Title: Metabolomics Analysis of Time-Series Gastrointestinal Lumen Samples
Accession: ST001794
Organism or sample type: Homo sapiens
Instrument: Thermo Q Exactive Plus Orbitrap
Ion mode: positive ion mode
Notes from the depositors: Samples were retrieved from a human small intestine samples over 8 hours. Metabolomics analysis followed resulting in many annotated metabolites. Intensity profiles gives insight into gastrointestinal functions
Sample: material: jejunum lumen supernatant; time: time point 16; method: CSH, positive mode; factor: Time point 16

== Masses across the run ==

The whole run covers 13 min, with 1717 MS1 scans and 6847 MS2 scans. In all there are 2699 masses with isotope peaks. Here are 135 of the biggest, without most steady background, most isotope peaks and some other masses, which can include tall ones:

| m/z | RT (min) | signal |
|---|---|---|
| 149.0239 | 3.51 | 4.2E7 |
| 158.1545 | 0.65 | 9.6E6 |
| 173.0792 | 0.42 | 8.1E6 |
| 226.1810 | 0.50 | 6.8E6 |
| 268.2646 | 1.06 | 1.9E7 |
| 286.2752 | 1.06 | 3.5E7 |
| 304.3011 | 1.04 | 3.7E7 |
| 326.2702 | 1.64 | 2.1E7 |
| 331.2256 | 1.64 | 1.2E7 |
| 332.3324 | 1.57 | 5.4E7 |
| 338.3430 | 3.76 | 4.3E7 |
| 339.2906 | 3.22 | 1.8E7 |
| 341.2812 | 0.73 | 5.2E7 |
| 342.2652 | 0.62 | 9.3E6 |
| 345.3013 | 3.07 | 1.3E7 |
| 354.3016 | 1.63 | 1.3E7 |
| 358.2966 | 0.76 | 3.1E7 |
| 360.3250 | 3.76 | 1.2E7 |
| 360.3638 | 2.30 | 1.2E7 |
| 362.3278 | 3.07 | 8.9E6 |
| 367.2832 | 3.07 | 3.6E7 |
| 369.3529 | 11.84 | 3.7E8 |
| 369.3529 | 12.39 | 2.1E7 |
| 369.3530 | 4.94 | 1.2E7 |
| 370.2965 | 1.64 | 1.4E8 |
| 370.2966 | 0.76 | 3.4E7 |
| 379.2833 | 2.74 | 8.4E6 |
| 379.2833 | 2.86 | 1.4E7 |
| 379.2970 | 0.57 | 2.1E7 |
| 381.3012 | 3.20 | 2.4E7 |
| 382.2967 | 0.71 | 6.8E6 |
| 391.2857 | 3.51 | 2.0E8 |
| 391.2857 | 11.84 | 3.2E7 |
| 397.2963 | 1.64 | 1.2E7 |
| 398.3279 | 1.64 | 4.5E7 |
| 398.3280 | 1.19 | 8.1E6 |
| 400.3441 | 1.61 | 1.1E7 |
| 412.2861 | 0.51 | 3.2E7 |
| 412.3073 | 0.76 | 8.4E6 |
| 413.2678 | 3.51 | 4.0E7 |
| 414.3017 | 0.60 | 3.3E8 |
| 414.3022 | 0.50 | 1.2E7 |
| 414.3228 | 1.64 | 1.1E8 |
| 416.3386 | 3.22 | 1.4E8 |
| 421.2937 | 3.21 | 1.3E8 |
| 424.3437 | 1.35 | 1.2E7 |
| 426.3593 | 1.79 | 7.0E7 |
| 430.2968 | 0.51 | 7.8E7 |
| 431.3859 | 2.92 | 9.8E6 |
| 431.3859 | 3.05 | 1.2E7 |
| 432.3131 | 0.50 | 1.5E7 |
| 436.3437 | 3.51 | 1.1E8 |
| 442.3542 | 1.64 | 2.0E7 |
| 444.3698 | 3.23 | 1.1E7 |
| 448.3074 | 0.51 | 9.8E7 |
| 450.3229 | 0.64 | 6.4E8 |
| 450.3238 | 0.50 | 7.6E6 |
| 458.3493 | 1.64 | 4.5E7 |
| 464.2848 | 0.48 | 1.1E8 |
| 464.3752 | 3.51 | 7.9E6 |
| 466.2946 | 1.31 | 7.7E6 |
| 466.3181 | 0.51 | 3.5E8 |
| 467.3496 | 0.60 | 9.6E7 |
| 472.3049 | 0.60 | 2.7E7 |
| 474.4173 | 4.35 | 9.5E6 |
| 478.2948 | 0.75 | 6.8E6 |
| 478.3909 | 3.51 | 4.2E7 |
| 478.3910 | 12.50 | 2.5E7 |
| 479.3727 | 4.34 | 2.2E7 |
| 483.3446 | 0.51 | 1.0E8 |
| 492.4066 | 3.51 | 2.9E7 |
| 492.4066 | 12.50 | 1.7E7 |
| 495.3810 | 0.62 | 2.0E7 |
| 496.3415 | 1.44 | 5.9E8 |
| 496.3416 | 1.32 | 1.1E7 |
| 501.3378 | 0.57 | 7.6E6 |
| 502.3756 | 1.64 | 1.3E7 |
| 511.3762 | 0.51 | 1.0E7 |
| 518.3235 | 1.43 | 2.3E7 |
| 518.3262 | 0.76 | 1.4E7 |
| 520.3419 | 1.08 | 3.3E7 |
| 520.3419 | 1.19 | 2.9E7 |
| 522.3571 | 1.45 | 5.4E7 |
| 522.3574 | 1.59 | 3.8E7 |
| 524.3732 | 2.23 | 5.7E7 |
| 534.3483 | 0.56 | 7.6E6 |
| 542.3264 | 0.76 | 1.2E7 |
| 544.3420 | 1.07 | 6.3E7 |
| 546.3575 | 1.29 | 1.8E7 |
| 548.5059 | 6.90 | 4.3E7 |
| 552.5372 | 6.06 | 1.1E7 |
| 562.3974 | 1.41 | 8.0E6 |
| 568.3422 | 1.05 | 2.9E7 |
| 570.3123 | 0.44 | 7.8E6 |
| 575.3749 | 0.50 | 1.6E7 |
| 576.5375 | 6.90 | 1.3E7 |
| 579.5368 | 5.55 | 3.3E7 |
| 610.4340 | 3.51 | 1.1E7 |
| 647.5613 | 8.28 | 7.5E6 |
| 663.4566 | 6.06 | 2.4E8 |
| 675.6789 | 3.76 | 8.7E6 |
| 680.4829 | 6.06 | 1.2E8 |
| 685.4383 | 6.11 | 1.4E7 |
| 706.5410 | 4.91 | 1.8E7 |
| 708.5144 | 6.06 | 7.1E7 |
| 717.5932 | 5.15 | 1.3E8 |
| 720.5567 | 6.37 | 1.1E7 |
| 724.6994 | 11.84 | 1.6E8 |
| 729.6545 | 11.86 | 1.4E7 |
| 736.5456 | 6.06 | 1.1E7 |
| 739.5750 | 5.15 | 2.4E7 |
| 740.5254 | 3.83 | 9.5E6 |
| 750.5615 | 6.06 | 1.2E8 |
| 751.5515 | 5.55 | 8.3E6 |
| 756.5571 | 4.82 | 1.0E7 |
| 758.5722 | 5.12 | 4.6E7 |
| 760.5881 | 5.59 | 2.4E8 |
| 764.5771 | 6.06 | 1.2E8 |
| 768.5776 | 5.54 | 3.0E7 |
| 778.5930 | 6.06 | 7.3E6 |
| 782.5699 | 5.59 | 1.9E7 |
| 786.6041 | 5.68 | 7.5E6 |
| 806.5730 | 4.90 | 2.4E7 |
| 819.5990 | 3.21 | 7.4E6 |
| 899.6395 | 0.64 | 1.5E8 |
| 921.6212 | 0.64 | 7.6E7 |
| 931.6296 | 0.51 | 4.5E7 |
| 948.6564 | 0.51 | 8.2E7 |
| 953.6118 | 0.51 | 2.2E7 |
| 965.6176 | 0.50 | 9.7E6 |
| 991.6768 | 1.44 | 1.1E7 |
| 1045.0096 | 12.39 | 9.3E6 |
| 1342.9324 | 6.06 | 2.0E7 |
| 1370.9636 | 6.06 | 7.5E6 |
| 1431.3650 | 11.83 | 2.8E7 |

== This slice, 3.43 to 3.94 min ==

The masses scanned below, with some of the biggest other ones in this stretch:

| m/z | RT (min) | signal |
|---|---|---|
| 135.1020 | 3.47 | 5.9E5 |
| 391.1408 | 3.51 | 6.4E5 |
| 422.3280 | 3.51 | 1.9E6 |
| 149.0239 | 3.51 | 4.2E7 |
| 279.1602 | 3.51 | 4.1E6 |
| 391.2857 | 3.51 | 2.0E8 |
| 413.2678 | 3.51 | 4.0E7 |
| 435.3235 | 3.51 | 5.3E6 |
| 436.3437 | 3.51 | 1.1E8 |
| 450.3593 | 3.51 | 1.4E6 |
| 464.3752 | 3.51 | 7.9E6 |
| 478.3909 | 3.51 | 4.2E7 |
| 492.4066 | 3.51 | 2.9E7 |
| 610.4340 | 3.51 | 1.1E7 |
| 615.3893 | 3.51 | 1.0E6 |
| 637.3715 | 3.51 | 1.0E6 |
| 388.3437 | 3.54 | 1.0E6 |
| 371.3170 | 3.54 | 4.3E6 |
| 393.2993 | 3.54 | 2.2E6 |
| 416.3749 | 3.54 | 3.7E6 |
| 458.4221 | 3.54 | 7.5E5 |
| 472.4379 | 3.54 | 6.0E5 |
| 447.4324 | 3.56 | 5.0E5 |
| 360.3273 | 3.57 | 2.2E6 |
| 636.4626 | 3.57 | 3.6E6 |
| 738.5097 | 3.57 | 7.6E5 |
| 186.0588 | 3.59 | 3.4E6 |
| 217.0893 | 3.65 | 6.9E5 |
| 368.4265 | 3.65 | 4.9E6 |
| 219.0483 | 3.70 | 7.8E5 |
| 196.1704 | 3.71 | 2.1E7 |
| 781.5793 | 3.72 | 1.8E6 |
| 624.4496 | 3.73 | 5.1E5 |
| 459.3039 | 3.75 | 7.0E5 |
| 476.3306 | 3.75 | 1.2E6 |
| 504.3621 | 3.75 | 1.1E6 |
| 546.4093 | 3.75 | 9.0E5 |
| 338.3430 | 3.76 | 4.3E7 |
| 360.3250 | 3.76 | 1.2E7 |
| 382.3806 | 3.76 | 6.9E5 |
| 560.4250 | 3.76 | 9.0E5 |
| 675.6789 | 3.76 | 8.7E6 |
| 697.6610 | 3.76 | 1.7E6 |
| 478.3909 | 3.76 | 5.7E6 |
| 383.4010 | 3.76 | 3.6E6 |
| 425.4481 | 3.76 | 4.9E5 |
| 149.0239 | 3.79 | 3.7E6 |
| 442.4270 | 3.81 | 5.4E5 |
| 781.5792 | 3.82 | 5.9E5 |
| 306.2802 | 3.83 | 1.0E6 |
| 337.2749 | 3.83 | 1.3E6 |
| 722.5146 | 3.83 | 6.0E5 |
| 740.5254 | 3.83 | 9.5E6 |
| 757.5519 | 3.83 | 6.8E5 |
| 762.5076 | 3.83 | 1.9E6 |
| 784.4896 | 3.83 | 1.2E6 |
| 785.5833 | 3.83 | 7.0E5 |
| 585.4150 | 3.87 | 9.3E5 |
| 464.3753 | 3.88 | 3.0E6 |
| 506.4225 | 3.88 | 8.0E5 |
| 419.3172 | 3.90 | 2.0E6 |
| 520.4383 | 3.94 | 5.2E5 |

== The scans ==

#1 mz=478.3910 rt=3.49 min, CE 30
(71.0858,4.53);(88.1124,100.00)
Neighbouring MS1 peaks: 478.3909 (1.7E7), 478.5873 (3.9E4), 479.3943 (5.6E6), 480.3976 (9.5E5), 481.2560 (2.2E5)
Tentative composition C29H52NO4+.
Peak formulas, by exact mass: 88.1124 = C5H14N+; 71.0858 = C5H11+

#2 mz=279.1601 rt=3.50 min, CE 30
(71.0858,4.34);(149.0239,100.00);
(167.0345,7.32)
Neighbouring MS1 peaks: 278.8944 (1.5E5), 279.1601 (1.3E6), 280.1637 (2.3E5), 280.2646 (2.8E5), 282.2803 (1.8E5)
Tentatively MEHP, CCCCC(CC)COC(=O)c1ccccc1C(=O)O (C16H22O4, [M+H]+). Class: Benzene and substituted derivatives.
Peak formulas, by exact mass: 167.0345 = C8H7O4+; 149.0239 = C8H5O3+; 71.0858 = C5H11+
Candidates for C16H22O4 [M+H]+, with the chance of each: MEHP, CCCCC(CC)COC(=O)c1ccccc1C(=O)O, p=66%; Octyl hydrogen phthalate, CCCCCCCCOC(=O)c1ccccc1C(=O)O, p=4%; something else, p=30%

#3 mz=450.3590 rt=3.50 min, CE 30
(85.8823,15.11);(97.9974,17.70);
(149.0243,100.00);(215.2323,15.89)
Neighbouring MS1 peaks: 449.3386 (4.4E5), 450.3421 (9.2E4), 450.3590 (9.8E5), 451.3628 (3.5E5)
Tentative composition C27H48NO4+. Class: Benzene and substituted derivatives. This scan alone may not settle the call.
Peak formulas, by exact mass: 149.0243 = C8H5O3+

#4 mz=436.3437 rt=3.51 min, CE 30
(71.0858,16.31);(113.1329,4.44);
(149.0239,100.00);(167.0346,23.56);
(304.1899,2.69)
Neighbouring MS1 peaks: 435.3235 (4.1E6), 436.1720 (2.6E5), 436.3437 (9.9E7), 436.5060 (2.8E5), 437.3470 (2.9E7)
Ion C26H46NO4+, likely [M+NH4]+ of C26H42O4; structure open. Class: Benzene and substituted derivatives.
Peak formulas, by exact mass: 167.0346 = C8H7O4+; 149.0239 = C8H5O3+; 113.1329 = C8H17+; 71.0858 = C5H11+
Candidates for C26H42O4 [M+NH4]+, with the chance of each: Dinonyl phthalate, CCCCCCCCCOC(=O)c1ccccc1C(=O)OCCCCCCCCC, p=11%; Octyl decyl phthalate, CCCCCCCCCCOC(=O)c1ccccc1C(=O)OCCCCCCCC, p=5%; 1-O-heptyl 2-O-undecyl benzene-1,2-dicarboxylate, CCCCCCCCCCCOC(=O)c1ccccc1C(=O)OCCCCCCC, p=4%; bis(2-ethylheptyl) benzene-1,2-dicarboxylate, CCCCCC(CC)COC(=O)c1ccccc1C(=O)OCC(CC)CCCCC, p=3%; something else, p=77%

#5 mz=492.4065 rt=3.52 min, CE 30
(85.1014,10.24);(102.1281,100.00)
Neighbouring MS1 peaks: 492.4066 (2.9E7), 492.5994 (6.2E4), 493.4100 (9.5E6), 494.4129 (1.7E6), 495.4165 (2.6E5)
Tentative composition C30H54NO4+.
Peak formulas, by exact mass: 102.1281 = C6H16N+; 85.1014 = C6H13+

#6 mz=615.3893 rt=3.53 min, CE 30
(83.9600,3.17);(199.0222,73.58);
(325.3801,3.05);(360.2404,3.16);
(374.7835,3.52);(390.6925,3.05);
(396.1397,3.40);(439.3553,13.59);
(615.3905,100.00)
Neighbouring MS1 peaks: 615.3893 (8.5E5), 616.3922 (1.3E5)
Ion C34H56NaO8+, likely [M+Na]+ of C34H56O8; structure open.
Peak formulas, by exact mass: 615.3905 = C34H56NaO8+ (precursor); 439.3553 = C28H48NaO2+; 199.0222 = C6H8NaO6+

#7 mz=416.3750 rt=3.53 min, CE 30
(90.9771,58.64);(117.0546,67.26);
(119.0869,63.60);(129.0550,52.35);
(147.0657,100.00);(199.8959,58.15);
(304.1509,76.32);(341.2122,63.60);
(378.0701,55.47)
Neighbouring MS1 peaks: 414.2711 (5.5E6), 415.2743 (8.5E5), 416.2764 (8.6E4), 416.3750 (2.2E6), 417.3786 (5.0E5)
Tentative composition C24H50NO4+.

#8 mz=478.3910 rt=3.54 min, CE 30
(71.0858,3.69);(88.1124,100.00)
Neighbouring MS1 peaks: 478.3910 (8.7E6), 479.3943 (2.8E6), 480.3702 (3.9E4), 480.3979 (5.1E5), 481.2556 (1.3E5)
Tentative composition C29H52NO4+.
Peak formulas, by exact mass: 88.1124 = C5H14N+

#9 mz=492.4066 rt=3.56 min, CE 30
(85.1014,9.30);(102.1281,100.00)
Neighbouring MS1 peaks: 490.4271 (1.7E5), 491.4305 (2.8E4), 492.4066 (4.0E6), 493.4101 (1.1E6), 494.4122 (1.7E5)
Tentative composition C30H54NO4+.
Peak formulas, by exact mass: 102.1281 = C6H16N+; 85.1014 = C6H13+

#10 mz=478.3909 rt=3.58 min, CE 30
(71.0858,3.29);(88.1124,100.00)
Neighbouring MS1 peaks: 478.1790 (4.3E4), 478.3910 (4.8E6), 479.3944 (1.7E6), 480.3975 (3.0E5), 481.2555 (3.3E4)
Tentative composition C29H52NO4+.
Peak formulas, by exact mass: 88.1124 = C5H14N+

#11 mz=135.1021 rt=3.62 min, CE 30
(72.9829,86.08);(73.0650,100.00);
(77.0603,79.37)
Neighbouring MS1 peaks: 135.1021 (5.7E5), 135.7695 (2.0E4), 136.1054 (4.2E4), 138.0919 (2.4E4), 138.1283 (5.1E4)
Ion C6H15O3+, likely [M+H]+ of C6H14O3; structure open.
Peak formulas, by exact mass: 77.0603 = C3H9O2+; 73.0650 = C4H9O+
Candidates for C6H14O3 [M+H]+, with the chance of each: 2-(2-Ethoxyethoxy)ethanol, CCOCCOCCO, p=31%; 1-methoxy-2-(methoxymethoxy)propane, COCOC(C)COC, p=4%; something else, p=65%

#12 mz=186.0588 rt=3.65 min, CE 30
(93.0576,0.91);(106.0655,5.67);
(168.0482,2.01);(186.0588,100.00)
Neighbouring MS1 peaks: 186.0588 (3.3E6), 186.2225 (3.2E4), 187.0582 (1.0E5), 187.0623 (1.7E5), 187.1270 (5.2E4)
Tentative composition C8H12NO2S+. This spectrum alone may not be enough to confirm it.
Peak formulas, by exact mass: 186.0588 = C8H12NO2S+ (precursor); 168.0482 = C8H10NOS+; 106.0655 = C7H8N+; 93.0576 = C6H7N+•

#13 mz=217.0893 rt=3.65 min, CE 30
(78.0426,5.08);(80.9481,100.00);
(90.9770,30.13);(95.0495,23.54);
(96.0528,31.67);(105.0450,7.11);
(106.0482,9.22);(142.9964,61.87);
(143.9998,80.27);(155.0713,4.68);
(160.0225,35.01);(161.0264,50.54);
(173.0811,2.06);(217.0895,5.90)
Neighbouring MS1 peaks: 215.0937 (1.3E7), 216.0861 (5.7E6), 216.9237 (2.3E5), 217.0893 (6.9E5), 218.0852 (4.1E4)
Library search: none. No formula scored well. Losses from the precursor: C4H8 to 161.0264. By mass alone: 95.0495 C6H7O+.

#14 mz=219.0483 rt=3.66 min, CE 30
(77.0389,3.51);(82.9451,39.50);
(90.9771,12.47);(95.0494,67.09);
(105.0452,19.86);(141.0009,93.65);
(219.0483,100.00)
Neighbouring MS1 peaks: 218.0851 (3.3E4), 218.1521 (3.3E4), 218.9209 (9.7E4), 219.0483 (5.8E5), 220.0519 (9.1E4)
[M+H]+ of C12H10O2S, probably Diphenylsulfone, O=S(=O)(c1ccccc1)c1ccccc1. Class: Benzene and substituted derivatives. This scan alone may not settle the call.
Peak formulas, by exact mass: 219.0483 = C12H11O2S+ (precursor); 141.0009 = C6H5O2S+ from *S(=O)(=O)c1ccccc1; 95.0494 = C6H7O+
Candidates for C12H10O2S [M+H]+, with the chance of each: Diphenylsulfone, O=S(=O)(c1ccccc1)c1ccccc1, p=85%; something else, p=15%

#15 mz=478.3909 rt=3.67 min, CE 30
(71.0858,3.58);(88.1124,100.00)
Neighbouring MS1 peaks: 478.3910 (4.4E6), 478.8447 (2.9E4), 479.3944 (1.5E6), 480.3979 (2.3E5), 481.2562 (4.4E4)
Tentative composition C29H52NO4+.
Peak formulas, by exact mass: 88.1124 = C5H14N+

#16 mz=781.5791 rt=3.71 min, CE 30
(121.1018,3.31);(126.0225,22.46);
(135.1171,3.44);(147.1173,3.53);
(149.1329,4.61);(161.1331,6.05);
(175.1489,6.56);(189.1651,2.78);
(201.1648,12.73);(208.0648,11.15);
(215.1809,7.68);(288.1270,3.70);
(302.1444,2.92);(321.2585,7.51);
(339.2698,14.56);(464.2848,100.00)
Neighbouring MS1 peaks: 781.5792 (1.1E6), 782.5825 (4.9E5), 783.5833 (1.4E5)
Ion C44H81N2O7S+, likely [M+NH4]+ of C44H77NO7S; structure open.
Peak formulas, by exact mass: 464.2848 = C26H42NO4S+; 339.2698 = C24H35O+; 215.1809 = C16H23+; 208.0648 = C7H14NO4S+; 201.1648 = C15H21+; 175.1489 = C13H19+; 161.1331 = C12H17+; 149.1329 = C11H17+; 126.0225 = C2H8NO3S+
Candidates for C44H77NO7S [M+NH4]+, with the chance of each: CCCCCCCCC=CCCCCCCCC(=O)OC1CCC2(C)C(CCC3C2CC(O)C2(C)C(C(C)CCC(=O)NCCS(=O)(=O)O)CCC32)C1, p=45%; CCCCCCCCC=CCCCCCCCC(=O)OC1CCC2(C)C(C1)CC(O)C1C2CCC2(C)C(C(C)CCC(=O)NCCS(=O)(=O)O)CCC12 (in silico), p=6%; something else, p=49%

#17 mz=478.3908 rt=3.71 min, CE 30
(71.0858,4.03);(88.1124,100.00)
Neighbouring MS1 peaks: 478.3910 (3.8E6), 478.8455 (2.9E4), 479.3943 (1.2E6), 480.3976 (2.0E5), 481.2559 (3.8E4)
Tentative composition C29H52NO4+.
Peak formulas, by exact mass: 88.1124 = C5H14N+; 71.0858 = C5H11+

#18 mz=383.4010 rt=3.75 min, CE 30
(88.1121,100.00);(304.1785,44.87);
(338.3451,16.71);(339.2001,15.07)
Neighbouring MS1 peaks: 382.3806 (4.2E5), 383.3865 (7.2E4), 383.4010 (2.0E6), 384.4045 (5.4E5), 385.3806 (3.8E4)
Tentative composition C24H51N2O+. This scan alone may not settle the call.
Peak formulas, by exact mass: 88.1121 = C5H14N+

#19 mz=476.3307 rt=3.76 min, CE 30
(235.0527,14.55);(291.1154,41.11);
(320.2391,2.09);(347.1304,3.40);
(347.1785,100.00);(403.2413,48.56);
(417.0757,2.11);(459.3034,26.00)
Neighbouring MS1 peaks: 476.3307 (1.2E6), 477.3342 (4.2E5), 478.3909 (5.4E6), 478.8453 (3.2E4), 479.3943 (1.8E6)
Tentative composition C28H47NO3P+. Class: Benzene and substituted derivatives.
Peak formulas, by exact mass: 459.3034 = C28H44O3P+; 403.2413 = C24H36O3P+; 347.1785 = C20H28O3P+; 291.1154 = C16H20O3P+; 235.0527 = C12H12O3P+
Candidates for C28H43O3P [M+NH4]+, with the chance of each: bis(2,4-ditert-butylphenyl) hydrogen phosphite, CC(C)(C)c1ccc(OP(O)Oc2ccc(C(C)(C)C)cc2C(C)(C)C)c(C(C)(C)C)c1, p=44%; something else, p=56%

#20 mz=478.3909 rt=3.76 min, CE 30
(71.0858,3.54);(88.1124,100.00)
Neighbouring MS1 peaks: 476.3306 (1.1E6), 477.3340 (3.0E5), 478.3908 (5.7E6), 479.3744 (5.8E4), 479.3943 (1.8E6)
Tentative composition C29H52NO4+.
Peak formulas, by exact mass: 88.1124 = C5H14N+

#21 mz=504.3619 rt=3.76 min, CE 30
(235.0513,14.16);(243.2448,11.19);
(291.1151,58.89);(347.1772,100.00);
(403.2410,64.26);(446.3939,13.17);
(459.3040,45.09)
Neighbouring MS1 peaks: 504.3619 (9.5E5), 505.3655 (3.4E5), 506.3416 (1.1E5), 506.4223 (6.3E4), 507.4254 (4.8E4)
Tentative composition C30H51NO3P+.
Peak formulas, by exact mass: 459.3040 = C28H44O3P+; 403.2410 = C24H36O3P+; 291.1151 = C16H20O3P+

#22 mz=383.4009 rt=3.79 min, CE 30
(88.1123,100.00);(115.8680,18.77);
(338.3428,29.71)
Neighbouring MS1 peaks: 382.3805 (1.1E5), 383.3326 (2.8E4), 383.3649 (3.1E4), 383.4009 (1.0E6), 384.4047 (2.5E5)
The ion is C24H51N2O+.
Peak formulas, by exact mass: 338.3428 = C22H44NO+; 88.1123 = C5H14N+

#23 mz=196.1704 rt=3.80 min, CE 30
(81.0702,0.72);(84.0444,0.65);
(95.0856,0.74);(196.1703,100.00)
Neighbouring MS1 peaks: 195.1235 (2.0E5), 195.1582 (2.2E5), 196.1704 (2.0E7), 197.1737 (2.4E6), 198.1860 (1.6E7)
The ion is C12H22NO+.
Peak formulas, by exact mass: 196.1703 = C12H22NO+ (precursor); 95.0856 = C7H11+; 84.0444 = C4H6NO+; 81.0702 = C6H9+

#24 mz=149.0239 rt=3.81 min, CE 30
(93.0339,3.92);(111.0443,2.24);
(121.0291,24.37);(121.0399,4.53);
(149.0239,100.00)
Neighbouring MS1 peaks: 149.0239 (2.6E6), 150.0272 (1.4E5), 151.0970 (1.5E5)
The ion is C8H5O3+. Possibly formed in the source.
Peak formulas, by exact mass: 149.0239 = C8H5O3+ (precursor); 121.0291 = C7H5O2+; 93.0339 = C6H5O+

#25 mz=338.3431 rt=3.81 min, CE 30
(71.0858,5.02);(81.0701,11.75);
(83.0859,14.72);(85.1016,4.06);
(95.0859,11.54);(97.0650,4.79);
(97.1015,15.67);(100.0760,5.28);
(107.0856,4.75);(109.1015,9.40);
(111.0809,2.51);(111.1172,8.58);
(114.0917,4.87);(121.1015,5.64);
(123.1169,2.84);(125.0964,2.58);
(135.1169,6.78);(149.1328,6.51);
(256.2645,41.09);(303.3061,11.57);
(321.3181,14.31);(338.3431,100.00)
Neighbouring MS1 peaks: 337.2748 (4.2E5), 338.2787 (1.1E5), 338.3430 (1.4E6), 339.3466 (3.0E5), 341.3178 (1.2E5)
The ion is C22H44NO+. Possibly formed in the source.
Peak formulas, by exact mass: 338.3431 = C22H44NO+ (precursor); 303.3061 = C22H39+; 256.2645 = C16H34NO+; 149.1328 = C11H17+; 135.1169 = C10H15+; 125.0964 = C8H13O+; 123.1169 = C9H15+; 121.1015 = C9H13+; 114.0917 = C6H12NO+; 111.1172 = C8H15+; 111.0809 = C7H11O+; 109.1015 = C8H13+; 107.0856 = C8H11+; 100.0760 = C5H10NO+; 97.1015 = C7H13+; 97.0650 = C6H9O+; 95.0859 = C7H11+; 85.1016 = C6H13+; 83.0859 = C6H11+; 81.0701 = C6H9+; 71.0858 = C5H11+

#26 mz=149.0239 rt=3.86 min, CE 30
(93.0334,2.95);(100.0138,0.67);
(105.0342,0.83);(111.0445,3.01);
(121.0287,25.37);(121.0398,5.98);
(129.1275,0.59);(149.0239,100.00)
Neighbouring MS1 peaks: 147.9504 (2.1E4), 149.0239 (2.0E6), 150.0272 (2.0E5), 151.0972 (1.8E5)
The ion is C8H5O3+. Possibly formed in the source.
Peak formulas, by exact mass: 149.0239 = C8H5O3+ (precursor); 121.0287 = C7H5O2+; 93.0334 = C6H5O+

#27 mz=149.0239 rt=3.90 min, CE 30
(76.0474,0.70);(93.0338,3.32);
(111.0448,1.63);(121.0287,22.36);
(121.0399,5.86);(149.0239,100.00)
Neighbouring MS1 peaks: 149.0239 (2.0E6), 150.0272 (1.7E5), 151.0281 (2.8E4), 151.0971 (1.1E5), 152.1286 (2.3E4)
The ion is C8H5O3+. Possibly formed in the source.
Peak formulas, by exact mass: 149.0239 = C8H5O3+ (precursor); 121.0287 = C7H5O2+; 93.0338 = C6H5O+

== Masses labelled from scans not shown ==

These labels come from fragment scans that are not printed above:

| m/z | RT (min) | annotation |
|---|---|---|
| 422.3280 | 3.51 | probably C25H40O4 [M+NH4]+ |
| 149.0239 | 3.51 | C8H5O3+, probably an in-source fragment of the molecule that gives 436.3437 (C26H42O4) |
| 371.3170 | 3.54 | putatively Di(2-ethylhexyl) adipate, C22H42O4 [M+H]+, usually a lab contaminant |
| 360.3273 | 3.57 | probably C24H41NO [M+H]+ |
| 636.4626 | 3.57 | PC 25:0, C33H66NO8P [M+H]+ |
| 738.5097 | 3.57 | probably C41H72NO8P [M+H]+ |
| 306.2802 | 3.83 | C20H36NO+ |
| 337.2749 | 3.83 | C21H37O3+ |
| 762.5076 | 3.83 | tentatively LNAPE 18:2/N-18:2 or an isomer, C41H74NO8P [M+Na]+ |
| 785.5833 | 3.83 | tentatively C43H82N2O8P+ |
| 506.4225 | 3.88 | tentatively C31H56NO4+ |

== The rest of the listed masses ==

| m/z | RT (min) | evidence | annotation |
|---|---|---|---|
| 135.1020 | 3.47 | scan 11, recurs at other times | probably C6H14O3 [M+H]+ (perhaps background, or a peak's tail) |
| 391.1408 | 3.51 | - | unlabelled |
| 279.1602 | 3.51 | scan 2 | tentatively MEHP, C16H22O4 [M+H]+, usually a lab contaminant |
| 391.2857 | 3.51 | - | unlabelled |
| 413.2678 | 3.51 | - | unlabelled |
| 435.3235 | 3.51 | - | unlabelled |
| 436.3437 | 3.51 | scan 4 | probably C26H42O4 [M+NH4]+ |
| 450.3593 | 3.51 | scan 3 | tentatively C27H48NO4+ |
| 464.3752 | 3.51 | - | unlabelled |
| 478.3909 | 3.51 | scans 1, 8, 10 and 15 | tentatively C29H52NO4+ |
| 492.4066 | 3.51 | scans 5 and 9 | tentatively C30H54NO4+ |
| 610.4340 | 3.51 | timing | probably [M+NH4]+ of the molecule that gives 615.3893 (C34H56O8) |
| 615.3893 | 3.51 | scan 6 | probably C34H56O8 [M+Na]+ |
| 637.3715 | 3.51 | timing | probably [M+2Na-H]+ of the molecule that gives 615.3893 (C34H56O8) |
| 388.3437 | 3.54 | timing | probably [M+NH4]+ of the molecule that gives 371.3170 (putatively Di(2-ethylhexyl) adipate), usually a lab contaminant |
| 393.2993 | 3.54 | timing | probably [M+Na]+ of the molecule that gives 371.3170 (putatively Di(2-ethylhexyl) adipate), usually a lab contaminant |
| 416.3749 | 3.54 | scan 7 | tentatively C24H50NO4+ |
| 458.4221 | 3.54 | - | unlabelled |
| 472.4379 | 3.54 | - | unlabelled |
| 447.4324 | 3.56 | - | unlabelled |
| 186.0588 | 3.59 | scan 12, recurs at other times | tentatively C8H12NO2S+ (perhaps background, or a peak's tail) |
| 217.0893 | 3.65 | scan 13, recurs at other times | unlabelled (perhaps background, or a peak's tail) |
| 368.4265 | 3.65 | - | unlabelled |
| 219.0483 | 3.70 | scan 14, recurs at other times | likely Diphenylsulfone, C12H10O2S [M+H]+, usually a lab contaminant (perhaps background, or a peak's tail) |
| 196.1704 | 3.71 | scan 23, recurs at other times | C12H22NO+ (perhaps background, or a peak's tail) |
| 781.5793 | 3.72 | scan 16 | probably C44H77NO7S [M+NH4]+ |
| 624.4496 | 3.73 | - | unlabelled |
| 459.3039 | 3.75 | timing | probably an in-source fragment of the molecule that gives 476.3306 (tentatively C28H47NO3P+) |
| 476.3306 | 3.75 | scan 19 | tentatively C28H47NO3P+ |
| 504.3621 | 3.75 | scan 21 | tentatively C30H51NO3P+ |
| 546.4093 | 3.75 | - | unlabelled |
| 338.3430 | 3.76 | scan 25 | C22H44NO+, which with 360.3250, 675.6789 and 697.6610 fits [M+H]+ of C22H43NO |
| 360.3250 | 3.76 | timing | probably [M+Na]+ of the molecule that gives 338.3430 (C22H43NO) |
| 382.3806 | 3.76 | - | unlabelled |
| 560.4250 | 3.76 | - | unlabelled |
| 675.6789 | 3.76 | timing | probably [2M+H]+ of the molecule that gives 338.3430 (C22H43NO) |
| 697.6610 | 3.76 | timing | probably [2M+Na]+ of the molecule that gives 338.3430 (C22H43NO) |
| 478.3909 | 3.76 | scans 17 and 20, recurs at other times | tentatively C29H52NO4+ (perhaps background, or a peak's tail) |
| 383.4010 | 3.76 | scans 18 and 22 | tentatively C24H51N2O+ |
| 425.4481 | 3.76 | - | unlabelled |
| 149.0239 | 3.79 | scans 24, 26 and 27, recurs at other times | C8H5O3+ (perhaps background, or a peak's tail) |
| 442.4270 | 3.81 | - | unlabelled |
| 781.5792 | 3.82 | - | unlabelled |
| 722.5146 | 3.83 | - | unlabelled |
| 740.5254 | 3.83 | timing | probably [M+H]+ of the molecule that gives 762.5076 (tentatively LNAPE 18:2/N-18:2 or an isomer) |
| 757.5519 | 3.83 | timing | probably [M+NH4]+ of the molecule that gives 762.5076 (tentatively LNAPE 18:2/N-18:2 or an isomer) |
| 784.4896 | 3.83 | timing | probably [M+2Na-H]+ of the molecule that gives 762.5076 (tentatively LNAPE 18:2/N-18:2 or an isomer) |
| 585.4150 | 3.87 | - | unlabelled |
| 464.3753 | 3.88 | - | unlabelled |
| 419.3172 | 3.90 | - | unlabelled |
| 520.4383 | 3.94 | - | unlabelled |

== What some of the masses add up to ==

- At 3.51 min, 2 masses probably come from one molecule, C26H42O4: 436.3437 [M+NH4]+ and 149.0239 fragment.
- At 3.51 min, 3 masses probably come from one molecule, C34H56O8: 615.3893 [M+Na]+, 610.4340 [M+NH4]+ and 637.3715 [M+2Na-H]+.
- At 3.54 min, 3 masses probably come from one molecule, putatively Di(2-ethylhexyl) adipate (C22H42O4), usually a lab contaminant: 371.3170 [M+H]+, 393.2993 [M+Na]+ and 388.3437 [M+NH4]+.
- At 3.76 min, 4 masses probably come from one molecule, C22H43NO: 338.3430 [M+H]+, 360.3250 [M+Na]+, 675.6789 [2M+H]+ and 697.6610 [2M+Na]+.
- At 3.83 min, 4 masses probably come from one molecule, tentatively LNAPE 18:2/N-18:2 or an isomer (C41H74NO8P): 762.5076 [M+Na]+, 740.5254 [M+H]+, 757.5519 [M+NH4]+ and 784.4896 [M+2Na-H]+.